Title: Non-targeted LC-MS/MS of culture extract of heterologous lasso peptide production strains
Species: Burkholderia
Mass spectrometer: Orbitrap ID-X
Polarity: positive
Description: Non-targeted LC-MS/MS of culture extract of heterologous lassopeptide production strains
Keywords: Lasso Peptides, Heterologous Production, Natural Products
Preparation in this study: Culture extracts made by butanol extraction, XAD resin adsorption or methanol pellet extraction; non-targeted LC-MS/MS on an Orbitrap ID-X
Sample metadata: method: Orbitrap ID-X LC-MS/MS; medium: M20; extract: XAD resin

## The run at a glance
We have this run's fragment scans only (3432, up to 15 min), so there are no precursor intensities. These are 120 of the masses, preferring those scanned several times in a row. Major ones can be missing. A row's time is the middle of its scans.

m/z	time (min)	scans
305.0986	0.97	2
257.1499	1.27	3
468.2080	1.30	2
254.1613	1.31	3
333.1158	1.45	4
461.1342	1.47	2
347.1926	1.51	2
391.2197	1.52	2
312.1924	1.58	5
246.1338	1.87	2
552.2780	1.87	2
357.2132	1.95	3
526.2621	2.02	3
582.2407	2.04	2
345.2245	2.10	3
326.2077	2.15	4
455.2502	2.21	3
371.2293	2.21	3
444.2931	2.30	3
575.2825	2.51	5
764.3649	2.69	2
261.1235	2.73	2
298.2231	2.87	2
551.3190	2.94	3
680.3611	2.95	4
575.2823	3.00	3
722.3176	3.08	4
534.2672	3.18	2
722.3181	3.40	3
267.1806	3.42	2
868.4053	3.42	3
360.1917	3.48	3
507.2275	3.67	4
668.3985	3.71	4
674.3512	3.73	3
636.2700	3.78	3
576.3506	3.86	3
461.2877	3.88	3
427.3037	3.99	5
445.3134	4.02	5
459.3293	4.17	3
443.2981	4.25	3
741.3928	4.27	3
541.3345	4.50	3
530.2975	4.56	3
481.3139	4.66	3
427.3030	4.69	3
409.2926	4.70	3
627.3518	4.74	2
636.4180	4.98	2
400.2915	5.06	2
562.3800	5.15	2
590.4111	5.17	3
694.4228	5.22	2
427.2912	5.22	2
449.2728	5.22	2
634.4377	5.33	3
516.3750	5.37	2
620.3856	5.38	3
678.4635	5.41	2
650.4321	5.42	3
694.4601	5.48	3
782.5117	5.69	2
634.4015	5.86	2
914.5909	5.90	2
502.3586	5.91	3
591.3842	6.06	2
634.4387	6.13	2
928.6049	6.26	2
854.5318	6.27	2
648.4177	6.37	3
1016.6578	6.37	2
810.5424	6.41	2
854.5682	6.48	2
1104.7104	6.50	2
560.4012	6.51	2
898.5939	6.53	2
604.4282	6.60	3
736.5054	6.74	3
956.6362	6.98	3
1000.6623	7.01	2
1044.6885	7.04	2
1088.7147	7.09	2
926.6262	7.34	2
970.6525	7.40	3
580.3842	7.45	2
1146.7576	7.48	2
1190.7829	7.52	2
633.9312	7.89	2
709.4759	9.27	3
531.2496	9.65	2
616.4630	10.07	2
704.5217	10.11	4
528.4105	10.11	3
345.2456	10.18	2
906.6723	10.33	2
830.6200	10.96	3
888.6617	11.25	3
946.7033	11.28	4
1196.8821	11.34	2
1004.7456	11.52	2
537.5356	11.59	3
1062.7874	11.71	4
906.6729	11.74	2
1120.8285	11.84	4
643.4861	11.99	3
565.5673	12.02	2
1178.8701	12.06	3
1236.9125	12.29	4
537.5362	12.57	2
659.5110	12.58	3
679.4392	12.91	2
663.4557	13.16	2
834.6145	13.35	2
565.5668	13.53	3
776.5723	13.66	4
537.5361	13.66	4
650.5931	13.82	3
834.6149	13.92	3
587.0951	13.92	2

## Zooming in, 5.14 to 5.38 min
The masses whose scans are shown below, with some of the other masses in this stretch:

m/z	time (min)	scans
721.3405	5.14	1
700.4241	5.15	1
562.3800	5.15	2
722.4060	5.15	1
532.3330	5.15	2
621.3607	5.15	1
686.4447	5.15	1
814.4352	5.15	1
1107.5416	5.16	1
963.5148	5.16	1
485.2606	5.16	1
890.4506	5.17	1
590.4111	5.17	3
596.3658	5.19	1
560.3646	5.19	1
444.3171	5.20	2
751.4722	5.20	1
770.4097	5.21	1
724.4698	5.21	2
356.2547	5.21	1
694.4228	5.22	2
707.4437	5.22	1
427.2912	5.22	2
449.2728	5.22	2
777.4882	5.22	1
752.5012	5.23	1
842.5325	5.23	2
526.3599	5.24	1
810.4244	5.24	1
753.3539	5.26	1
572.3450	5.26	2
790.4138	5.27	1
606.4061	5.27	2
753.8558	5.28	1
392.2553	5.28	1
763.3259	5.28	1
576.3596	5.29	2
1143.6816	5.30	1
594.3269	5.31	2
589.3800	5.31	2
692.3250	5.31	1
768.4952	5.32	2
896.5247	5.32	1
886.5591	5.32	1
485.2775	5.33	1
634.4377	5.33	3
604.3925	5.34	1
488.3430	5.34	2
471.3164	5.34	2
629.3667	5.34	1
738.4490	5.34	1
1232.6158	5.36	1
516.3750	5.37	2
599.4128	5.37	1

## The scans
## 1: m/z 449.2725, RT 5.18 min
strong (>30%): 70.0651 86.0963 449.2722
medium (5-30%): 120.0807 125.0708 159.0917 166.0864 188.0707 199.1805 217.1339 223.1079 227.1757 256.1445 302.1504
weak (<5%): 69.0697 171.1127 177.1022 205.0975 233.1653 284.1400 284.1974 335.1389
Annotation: Tentative formulas, best first: C18H37N6O7+, score 0.22. Fragments with one fitting formula: 159.0917 C10H11N2+, 125.0708 C6H9N2O+, 120.0807 C8H10N+, 86.0963 C5H12N+, 70.0651 C4H8N+.

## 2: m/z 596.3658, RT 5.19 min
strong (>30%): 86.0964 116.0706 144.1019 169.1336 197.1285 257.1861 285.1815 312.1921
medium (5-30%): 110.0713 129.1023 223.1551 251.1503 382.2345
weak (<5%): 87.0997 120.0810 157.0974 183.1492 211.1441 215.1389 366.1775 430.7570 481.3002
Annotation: Best ion formula, uncertain: C29H50N5O8+. Confidence 0.51.
Fragment ions: 86.0964 C5H12N+; 110.0713 C5H8N3+; 116.0706 C5H10NO2+; 129.1023 C6H13N2O+; 144.1019 C7H14NO2+; 157.0974 C7H13N2O2+; 169.1336 C9H17N2O+; 183.1492 C10H19N2O+; 197.1285 C10H17N2O2+; 215.1389 C10H19N2O3+; 223.1551 C11H19N4O+; 251.1503 C12H19N4O2+; 257.1861 C13H25N2O3+; 285.1815 C14H25N2O4+; 312.1921 C15H26N3O4+; 366.1775 C16H24N5O5+; 382.2345 C19H32N3O5+; 481.3002 C24H41N4O6+

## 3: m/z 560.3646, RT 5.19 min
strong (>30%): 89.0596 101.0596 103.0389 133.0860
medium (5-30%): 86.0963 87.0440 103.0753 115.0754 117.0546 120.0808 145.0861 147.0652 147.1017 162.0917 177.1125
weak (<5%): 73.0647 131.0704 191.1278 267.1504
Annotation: C25H54NO12+; most likely C25H50O12 as [M+NH4]+. No structure assigned. Confidence 0.97.
Chance of each structure for C25H50O12 [M+NH4]+: 0.23 COCCOCCOCCOCCOCCOCCOCCOCCOCCOCC(=O)OC(C)(C)C; 0.17 CC(C)(C)OC(=O)CCOCCOCCOCCOCCOCCOCCOCCOCCOCCO; 0.06 COC(=O)CCOCCOCCOCCOCCOCCOCCOCCOCCOCCOC(C)C; 0.54 not listed
Fragment ions: 87.0440 C4H7O2+; 89.0596 C4H9O2+; 101.0596 C5H9O2+; 103.0389 C4H7O3+; 103.0753 C5H11O2+; 115.0754 C6H11O2+; 117.0546 C5H9O3+; 145.0861 C7H13O3+; 147.0652 C6H11O4+; 147.1017 C7H15O3+; 162.0917 C10H12NO+; 177.1125 C8H17O4+

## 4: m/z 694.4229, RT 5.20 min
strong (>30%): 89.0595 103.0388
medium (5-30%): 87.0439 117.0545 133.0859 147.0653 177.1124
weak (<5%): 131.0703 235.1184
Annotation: C30H64NO16+; most likely C30H60O16 as [M+NH4]+. No structure assigned. Confidence 0.96.
Chance of each structure for C30H60O16 [M+NH4]+: 0.11 CCOC(=O)COCCOCCOCCOCCOCCOCCOCCOCCOCCOCCOCCOCCOCCO (in silico); 0.04 COCCOCCOCCOCCOCCOCCOCCOCCOCCOCCOCCOCCOCCOCC(=O)OC; 0.85 not listed
Fragment ions: 87.0439 C4H7O2+; 89.0595 C4H9O2+; 103.0388 C4H7O3+; 117.0545 C5H9O3+; 131.0703 C6H11O3+; 147.0653 C6H11O4+; 177.1124 C8H17O4+

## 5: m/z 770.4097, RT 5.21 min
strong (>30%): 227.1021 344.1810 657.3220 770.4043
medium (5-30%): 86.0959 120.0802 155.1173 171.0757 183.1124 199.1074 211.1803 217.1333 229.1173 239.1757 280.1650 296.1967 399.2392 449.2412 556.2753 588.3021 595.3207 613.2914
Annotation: C38H56N7O10+; most likely C38H55N7O10 as [M+H]+. No structure assigned. Confidence 0.93.
Fragment ions: 86.0959 C5H12N+; 120.0802 C8H10N+; 155.1173 C8H15N2O+; 171.0757 C7H11N2O3+; 183.1124 C9H15N2O2+; 199.1074 C9H15N2O3+; 211.1803 C12H23N2O+; 217.1333 C13H17N2O+; 227.1021 C10H15N2O4+; 229.1173 C10H17N2O4+; 239.1757 C13H23N2O2+; 280.1650 C14H22N3O3+; 296.1967 C15H26N3O3+; 344.1810 C15H26N3O6+; 556.2753 C28H38N5O7+; 588.3021 C29H42N5O8+; 595.3207 C30H47N2O10+; 657.3220 C32H45N6O9+; 770.4043 precursor

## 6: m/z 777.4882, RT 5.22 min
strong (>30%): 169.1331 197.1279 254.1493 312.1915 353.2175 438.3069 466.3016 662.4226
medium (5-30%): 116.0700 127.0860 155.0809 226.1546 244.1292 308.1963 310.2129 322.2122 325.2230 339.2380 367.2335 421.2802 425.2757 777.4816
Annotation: Fragments with one fitting formula: 116.0700 C5H10NO2+.

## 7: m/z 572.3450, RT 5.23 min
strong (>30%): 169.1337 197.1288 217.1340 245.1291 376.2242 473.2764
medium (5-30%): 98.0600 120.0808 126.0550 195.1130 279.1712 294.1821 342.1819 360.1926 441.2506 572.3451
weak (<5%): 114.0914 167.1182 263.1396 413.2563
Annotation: [M+H]+ of C30H45N5O6; a weak lead is CC(C)CC(NC(=O)C(Cc1ccccc1)NC(=O)C1CCCN1C(=O)C1CCCN1C(=O)C(N)C(C)C)C(=O)O or something close to it. Confidence 0.57.
Fragment ions: 98.0600 C5H8NO+; 114.0914 C6H12NO+; 120.0808 C8H10N+; 126.0550 C6H8NO2+; 167.1182 C9H15N2O+; 169.1337 C9H17N2O+; 195.1130 C10H15N2O2+; 197.1288 C10H17N2O2+; 217.1340 C13H17N2O+; 245.1291 C14H17N2O2+; 263.1396 C14H19N2O3+; 279.1712 C15H23N2O3+; 294.1821 C15H24N3O3+; 342.1819 C19H24N3O3+; 360.1926 C19H26N3O4+; 441.2506 C24H33N4O4+; 473.2764 C25H37N4O5+; 572.3451 precursor

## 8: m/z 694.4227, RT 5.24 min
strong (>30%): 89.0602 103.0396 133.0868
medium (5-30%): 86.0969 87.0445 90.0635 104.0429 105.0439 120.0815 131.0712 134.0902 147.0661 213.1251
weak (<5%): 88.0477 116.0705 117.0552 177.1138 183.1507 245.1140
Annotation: Fragments with one fitting formula: 103.0396 C4H7O3+, 89.0602 C4H9O2+, 87.0445 C4H7O2+, 86.0969 C5H12N+.

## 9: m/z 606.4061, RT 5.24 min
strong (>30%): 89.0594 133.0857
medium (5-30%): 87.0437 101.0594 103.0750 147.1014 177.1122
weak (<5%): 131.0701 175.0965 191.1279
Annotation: C27H60NO13+; most likely C27H56O13 as [M+NH4]+. No structure assigned. Confidence 0.99. Class: Organooxygen compounds.
Fragment ions: 87.0437 C4H7O2+; 89.0594 C4H9O2+; 101.0594 C5H9O2+; 103.0750 C5H11O2+; 131.0701 C6H11O3+; 147.1014 C7H15O3+; 177.1122 C8H17O4+

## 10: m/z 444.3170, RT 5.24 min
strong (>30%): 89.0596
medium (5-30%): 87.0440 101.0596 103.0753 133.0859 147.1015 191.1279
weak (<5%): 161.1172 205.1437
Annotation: C20H46NO9+; most likely C20H42O9 as [M+NH4]+. No structure assigned. Confidence 0.93.
Fragment ions: 87.0440 C4H7O2+; 89.0596 C4H9O2+; 101.0596 C5H9O2+; 103.0753 C5H11O2+; 147.1015 C7H15O3+; 191.1279 C9H19O4+; 205.1437 C10H21O4+

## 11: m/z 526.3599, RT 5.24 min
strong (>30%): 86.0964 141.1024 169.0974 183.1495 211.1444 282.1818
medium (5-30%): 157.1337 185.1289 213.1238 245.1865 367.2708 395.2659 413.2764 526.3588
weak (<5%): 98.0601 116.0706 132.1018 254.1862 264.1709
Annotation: C26H48N5O6+; most likely C26H47N5O6 as [M+H]+. No structure assigned. Confidence 0.99. Class: Polypeptides.
Chance of each structure for C26H47N5O6 [M+H]+: 0.13 CC(C)CC(N)C(=O)N1CCCC1C(=O)NC(C)C(=O)NC(CC(C)C)C(=O)NC(CC(C)C)C(=O)O; 0.87 not listed
Fragment ions: 86.0964 C5H12N+; 98.0601 C5H8NO+; 141.1024 C7H13N2O+; 157.1337 C8H17N2O+; 169.0974 C8H13N2O2+; 183.1495 C10H19N2O+; 185.1289 C9H17N2O2+; 211.1444 C11H19N2O2+; 213.1238 C10H17N2O3+; 245.1865 C12H25N2O3+; 254.1862 C13H24N3O2+; 282.1818 C14H24N3O3+; 367.2708 C19H35N4O3+; 395.2659 C20H35N4O4+; 413.2764 C20H37N4O5+; 526.3588 precursor

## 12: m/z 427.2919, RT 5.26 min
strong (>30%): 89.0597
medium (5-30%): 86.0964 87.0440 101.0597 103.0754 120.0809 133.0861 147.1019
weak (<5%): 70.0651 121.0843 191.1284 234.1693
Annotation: Elutes with scan 10, and together they fit one molecule, C20H42O9, as [M+NH4]+ there and [M+H]+ here. Without that clue: Tentative formulas, best first: C21H39N4O5+, score 0.31. Fragments with one fitting formula: 147.1019 C7H15O3+, 120.0809 C8H10N+, 103.0754 C5H11O2+, 101.0597 C5H9O2+, 89.0597 C4H9O2+, 87.0440 C4H7O2+, 86.0964 C5H12N+.

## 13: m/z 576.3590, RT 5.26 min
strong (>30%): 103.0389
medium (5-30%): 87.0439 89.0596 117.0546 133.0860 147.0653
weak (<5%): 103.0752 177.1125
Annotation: C25H54NO13+; most likely C25H50O13 as [M+NH4]+. No structure assigned. Confidence 0.99.
Fragment ions: 87.0439 C4H7O2+; 89.0596 C4H9O2+; 103.0389 C4H7O3+; 117.0546 C5H9O3+; 147.0653 C6H11O4+

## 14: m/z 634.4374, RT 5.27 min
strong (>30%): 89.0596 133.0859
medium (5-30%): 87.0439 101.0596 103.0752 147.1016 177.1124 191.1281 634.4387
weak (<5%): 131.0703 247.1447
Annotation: C29H64NO13+; most likely C29H60O13 as [M+NH4]+. No structure assigned. Confidence 0.94. Class: Organooxygen compounds.
Fragment ions: 87.0439 C4H7O2+; 89.0596 C4H9O2+; 101.0596 C5H9O2+; 103.0752 C5H11O2+; 131.0703 C6H11O3+; 147.1016 C7H15O3+; 177.1124 C8H17O4+; 191.1281 C9H19O4+; 634.4387 precursor

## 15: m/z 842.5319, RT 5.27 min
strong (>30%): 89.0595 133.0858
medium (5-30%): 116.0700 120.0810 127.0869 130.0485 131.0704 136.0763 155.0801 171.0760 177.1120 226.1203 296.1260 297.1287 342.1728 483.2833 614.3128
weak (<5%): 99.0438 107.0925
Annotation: Best ion formula, uncertain: C37H80NO19+. Confidence 0.53.
Chance of each structure for C37H76O19 [M+NH4]+: 0.35 COCCOCCOCCOCCOCCOCCOCCOCCOCCOCCOCCOCCOCCOCCOCCOCCOCCOCCO; 0.65 not listed
Fragment ions: 89.0595 C4H9O2+; 99.0438 C5H7O2+; 131.0704 C6H11O3+; 177.1120 C8H17O4+; 296.1260 C15H20O6+•; 297.1287 C22H17O+

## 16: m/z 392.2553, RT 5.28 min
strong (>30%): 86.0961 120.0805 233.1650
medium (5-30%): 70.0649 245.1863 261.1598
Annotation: [M+H]+ of C21H33N3O4; a weak lead is Phe-Leu-Ile, CCC(C)C(NC(=O)C(CC(C)C)NC(=O)C(N)Cc1ccccc1)C(=O)O or something close to it. Confidence 0.52.
Fragment ions: 70.0649 C4H8N+; 86.0961 C5H12N+; 120.0805 C8H10N+; 233.1650 C14H21N2O+; 245.1863 C12H25N2O3+; 261.1598 C15H21N2O2+

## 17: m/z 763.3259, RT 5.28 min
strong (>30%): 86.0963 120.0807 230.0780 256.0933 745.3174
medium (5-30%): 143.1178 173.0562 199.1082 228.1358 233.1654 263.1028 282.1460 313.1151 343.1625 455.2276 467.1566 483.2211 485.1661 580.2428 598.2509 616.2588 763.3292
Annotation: Fragments with one fitting formula: 143.1178 C7H15N2O+, 120.0807 C8H10N+, 86.0963 C5H12N+.

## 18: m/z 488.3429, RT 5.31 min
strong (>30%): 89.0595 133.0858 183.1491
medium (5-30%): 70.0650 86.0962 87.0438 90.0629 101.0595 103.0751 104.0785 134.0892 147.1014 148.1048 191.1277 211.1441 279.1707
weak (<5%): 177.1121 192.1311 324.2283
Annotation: Composition C22H50NO10+; not identified further. Confidence 0.96.
Fragment ions: 87.0438 C4H7O2+; 89.0595 C4H9O2+; 101.0595 C5H9O2+; 103.0751 C5H11O2+; 147.1014 C7H15O3+; 191.1277 C9H19O4+

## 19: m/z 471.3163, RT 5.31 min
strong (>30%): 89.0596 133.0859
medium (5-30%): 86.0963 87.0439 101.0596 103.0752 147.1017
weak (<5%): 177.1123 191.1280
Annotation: Composition C22H47O10+; not identified further. Confidence 0.95.
Fragment ions: 87.0439 C4H7O2+; 89.0596 C4H9O2+; 101.0596 C5H9O2+; 103.0752 C5H11O2+; 147.1017 C7H15O3+; 191.1280 C9H19O4+

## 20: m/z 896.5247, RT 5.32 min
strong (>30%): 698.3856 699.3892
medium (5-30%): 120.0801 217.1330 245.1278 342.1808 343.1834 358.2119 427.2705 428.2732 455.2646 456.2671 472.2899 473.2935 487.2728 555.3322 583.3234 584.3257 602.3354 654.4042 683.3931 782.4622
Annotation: Best ion formula, uncertain: C45H70N9O10+. Confidence 0.56.
Fragment ions: 120.0801 C8H10N+; 217.1330 C13H17N2O+; 245.1278 C14H17N2O2+; 342.1808 C19H24N3O3+; 358.2119 C20H28N3O3+; 584.3257 C34H42N5O4+; 602.3354 C34H44N5O5+; 782.4622 C44H60N7O6+

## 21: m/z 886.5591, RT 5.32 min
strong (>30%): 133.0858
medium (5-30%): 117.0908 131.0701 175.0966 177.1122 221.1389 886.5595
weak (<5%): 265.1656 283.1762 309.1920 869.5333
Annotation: C39H84NO20+; most likely C39H80O20 as [M+NH4]+. No structure assigned. Confidence 0.90. Class: Organooxygen compounds.
Chance of each structure for C39H80O20 [M+NH4]+: 0.10 COCCOCCOCCOCCOCCOCCOCCOCCOCCOCCOCCOCCOCCOCCOCCOCCOCCOCCOCCO; 0.90 not listed
Fragment ions: 117.0908 C6H13O2+; 131.0701 C6H11O3+; 175.0966 C8H15O4+; 177.1122 C8H17O4+; 221.1389 C10H21O5+; 283.1762 C12H27O7+; 886.5595 precursor

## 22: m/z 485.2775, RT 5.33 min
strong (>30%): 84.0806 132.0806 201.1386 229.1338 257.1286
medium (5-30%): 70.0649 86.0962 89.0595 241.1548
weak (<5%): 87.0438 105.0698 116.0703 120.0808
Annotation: Composition C26H37N4O5+; not identified further. Confidence 0.92.
Fragment ions: 70.0649 C4H8N+; 84.0806 C5H10N+; 86.0962 C5H12N+; 132.0806 C9H10N+; 201.1386 C13H17N2+; 229.1338 C14H17N2O+; 241.1548 C12H21N2O3+; 257.1286 C15H17N2O2+

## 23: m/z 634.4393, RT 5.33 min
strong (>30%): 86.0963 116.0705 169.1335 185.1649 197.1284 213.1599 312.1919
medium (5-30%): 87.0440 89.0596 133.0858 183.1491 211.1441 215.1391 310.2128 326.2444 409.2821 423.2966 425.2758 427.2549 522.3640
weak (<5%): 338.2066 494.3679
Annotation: Composition C29H64NO13+; not identified further. A better scan would help confirm this. Much of the strong signal is not assigned to this ion.

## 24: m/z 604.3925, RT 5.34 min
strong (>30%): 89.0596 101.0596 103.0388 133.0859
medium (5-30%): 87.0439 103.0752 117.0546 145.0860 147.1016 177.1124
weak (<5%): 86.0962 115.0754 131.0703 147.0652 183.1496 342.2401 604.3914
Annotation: C27H58NO13+; most likely C27H54O13 as [M+NH4]+. No structure assigned. Confidence 0.94.
Chance of each structure for C27H54O13 [M+NH4]+: 0.10 COCCOCCOCCOCCOCCOCCOCCOCCOCCOCCOCC(=O)OC(C)(C)C; 0.90 not listed
Fragment ions: 87.0439 C4H7O2+; 89.0596 C4H9O2+; 101.0596 C5H9O2+; 103.0388 C4H7O3+; 103.0752 C5H11O2+; 115.0754 C6H11O2+; 117.0546 C5H9O3+; 145.0860 C7H13O3+; 147.1016 C7H15O3+; 177.1124 C8H17O4+; 604.3914 precursor

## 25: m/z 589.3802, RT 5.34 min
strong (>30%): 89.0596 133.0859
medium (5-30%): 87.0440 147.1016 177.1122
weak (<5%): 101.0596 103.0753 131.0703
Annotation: Appears at about the same time as scan 9, and together they fit one molecule, C27H56O13, as [M+NH4]+ there and [M+H]+ here. The ion is then C27H57O13+.
Fragment ions: 87.0440 C4H7O2+; 89.0596 C4H9O2+; 101.0596 C5H9O2+; 103.0753 C5H11O2+; 147.1016 C7H15O3+; 177.1122 C8H17O4+

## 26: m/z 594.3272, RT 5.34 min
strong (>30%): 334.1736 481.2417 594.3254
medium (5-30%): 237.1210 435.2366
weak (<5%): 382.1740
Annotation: Elutes with scan 7, and the two masses fit one molecule, C30H45N5O6, as [M+H]+ there and [M+Na]+ here. [M+Na]+ of C30H45N5O6; a weak lead is CC(C)CC(NC(=O)C(Cc1ccccc1)NC(=O)C1CCCN1C(=O)C1CCCN1C(=O)C(N)C(C)C)C(=O)O or something close to it. Confidence 0.52. Class: Polypeptides.
Chance of each structure for C30H45N5O6 [M+Na]+: 0.37 CC(C)CC(NC(=O)C(Cc1ccccc1)NC(=O)C1CCCN1C(=O)C1CCCN1C(=O)C(N)C(C)C)C(=O)O; 0.07 CCC(C)C(NC(=O)C(Cc1ccccc1)NC(=O)C1CCCN1C(=O)C1CCCN1C(=O)C(N)C(C)C)C(=O)O (in silico); 0.56 not listed
Fragment ions: 237.1210 C10H18N2NaO3+; 334.1736 C15H25N3NaO4+; 382.1740 C19H25N3NaO4+; 435.2366 C23H32N4NaO3+; 481.2417 C24H34N4NaO5+; 594.3254 precursor

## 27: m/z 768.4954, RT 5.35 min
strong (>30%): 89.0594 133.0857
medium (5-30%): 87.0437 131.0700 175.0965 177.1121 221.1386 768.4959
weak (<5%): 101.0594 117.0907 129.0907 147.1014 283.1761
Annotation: C34H74NO17+; most likely C34H70O17 as [M+NH4]+. No structure assigned. Confidence 0.90. Class: Organooxygen compounds.
Chance of each structure for C34H70O17 [M+NH4]+: 0.07 CCC(CO)(COCCOCCOCCOCCOCCOCCOCCO)COCCOCCOCCOCCOCCOCCOCCO (in silico); 0.04 CCC(COCCOCCOCCOCCO)(COCCOCCOCCOCCOCCO)COCCOCCOCCOCCOCCO (in silico); 0.89 not listed
Fragment ions: 87.0437 C4H7O2+; 89.0594 C4H9O2+; 131.0700 C6H11O3+; 175.0965 C8H15O4+; 177.1121 C8H17O4+; 221.1386 C10H21O5+; 768.4959 precursor

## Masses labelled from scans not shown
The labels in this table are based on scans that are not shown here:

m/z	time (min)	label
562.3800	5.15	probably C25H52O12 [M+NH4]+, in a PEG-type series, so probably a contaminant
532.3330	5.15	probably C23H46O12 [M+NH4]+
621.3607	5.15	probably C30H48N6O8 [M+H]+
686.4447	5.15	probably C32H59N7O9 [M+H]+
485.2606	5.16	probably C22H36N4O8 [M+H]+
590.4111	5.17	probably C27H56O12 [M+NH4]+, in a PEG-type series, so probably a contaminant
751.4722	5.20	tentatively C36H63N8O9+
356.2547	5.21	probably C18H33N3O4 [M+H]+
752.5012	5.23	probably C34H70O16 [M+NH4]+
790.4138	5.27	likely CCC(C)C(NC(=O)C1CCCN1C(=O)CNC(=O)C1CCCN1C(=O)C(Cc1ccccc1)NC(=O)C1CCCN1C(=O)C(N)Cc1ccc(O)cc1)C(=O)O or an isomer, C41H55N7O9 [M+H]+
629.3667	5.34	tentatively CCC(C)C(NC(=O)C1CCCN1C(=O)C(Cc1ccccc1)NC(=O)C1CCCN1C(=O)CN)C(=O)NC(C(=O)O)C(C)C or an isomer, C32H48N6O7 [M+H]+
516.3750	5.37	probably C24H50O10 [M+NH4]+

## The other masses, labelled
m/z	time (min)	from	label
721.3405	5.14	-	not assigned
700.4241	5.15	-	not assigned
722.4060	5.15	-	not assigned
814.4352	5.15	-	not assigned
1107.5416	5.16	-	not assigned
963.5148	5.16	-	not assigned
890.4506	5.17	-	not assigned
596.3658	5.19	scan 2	tentatively C29H50N5O8+
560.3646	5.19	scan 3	probably C25H50O12 [M+NH4]+
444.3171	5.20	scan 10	probably C20H42O9 [M+NH4]+, in a PEG-type series, so probably a contaminant
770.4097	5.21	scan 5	probably C38H55N7O10 [M+H]+
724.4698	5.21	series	probably an ethoxylated polymer, in a series with steps of C2H4O
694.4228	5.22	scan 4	probably C30H60O16 [M+NH4]+
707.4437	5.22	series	probably an ethoxylated polymer, in a series with steps of C2H4O
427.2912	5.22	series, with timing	probably [M+H]+ of the molecule that gives 444.3171 (C20H42O9), in a PEG-type series, so probably a contaminant
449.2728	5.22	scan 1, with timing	probably [M+Na]+ of the molecule that gives 444.3171 (C20H42O9), in a PEG-type series, so probably a contaminant
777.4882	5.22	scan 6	not assigned
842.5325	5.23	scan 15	tentatively C37H80NO19+, in a PEG-type series, so probably a contaminant
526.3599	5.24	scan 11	probably C26H47N5O6 [M+H]+
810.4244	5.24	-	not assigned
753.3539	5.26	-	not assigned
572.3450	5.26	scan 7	tentatively CC(C)CC(NC(=O)C(Cc1ccccc1)NC(=O)C1CCCN1C(=O)C1CCCN1C(=O)C(N)C(C)C)C(=O)O or an isomer, C30H45N5O6 [M+H]+
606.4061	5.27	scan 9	probably C27H56O13 [M+NH4]+, in a PEG-type series, so probably a contaminant
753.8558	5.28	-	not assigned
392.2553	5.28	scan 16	tentatively Phe-Leu-Ile or an isomer, C21H33N3O4 [M+H]+
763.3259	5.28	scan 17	not assigned
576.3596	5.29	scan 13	probably C25H50O13 [M+NH4]+
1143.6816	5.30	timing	probably [2M+H]+ of the molecule that gives 572.3450 (C30H45N5O6)
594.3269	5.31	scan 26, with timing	probably [M+Na]+ of the molecule that gives 572.3450 (C30H45N5O6)
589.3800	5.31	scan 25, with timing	probably [M+H]+ of the molecule that gives 606.4061 (C27H56O13), in a PEG-type series, so probably a contaminant
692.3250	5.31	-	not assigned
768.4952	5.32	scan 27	probably C34H70O17 [M+NH4]+, in a PEG-type series, so probably a contaminant
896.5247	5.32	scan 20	tentatively C45H70N9O10+
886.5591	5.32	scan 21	probably C39H80O20 [M+NH4]+, in a PEG-type series, so probably a contaminant
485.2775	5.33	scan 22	C26H37N4O5+
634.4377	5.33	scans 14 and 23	probably C29H60O13 [M+NH4]+, in a PEG-type series, so probably a contaminant
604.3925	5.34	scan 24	probably C27H54O13 [M+NH4]+
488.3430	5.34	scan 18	C22H50NO10+, in a PEG-type series, so probably a contaminant
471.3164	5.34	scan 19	C22H47O10+, in a PEG-type series, so probably a contaminant
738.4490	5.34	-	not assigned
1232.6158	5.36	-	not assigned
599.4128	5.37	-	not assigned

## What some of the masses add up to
- At 5.20 min, 3 masses probably come from one molecule, C20H42O9, in a PEG-type series, so probably a contaminant: 444.3171 [M+NH4]+, 427.2912 [M+H]+ and 449.2728 [M+Na]+.
- At 5.26 min, 3 masses probably come from one molecule, tentatively CC(C)CC(NC(=O)C(Cc1ccccc1)NC(=O)C1CCCN1C(=O)C1CCCN1C(=O)C(N)C(C)C)C(=O)O or an isomer (C30H45N5O6): 572.3450 [M+H]+, 594.3269 [M+Na]+ and 1143.6816 [2M+H]+.
- At 5.27 min, 2 masses probably come from one molecule, C27H56O13, in a PEG-type series, so probably a contaminant: 606.4061 [M+NH4]+ and 589.3800 [M+H]+.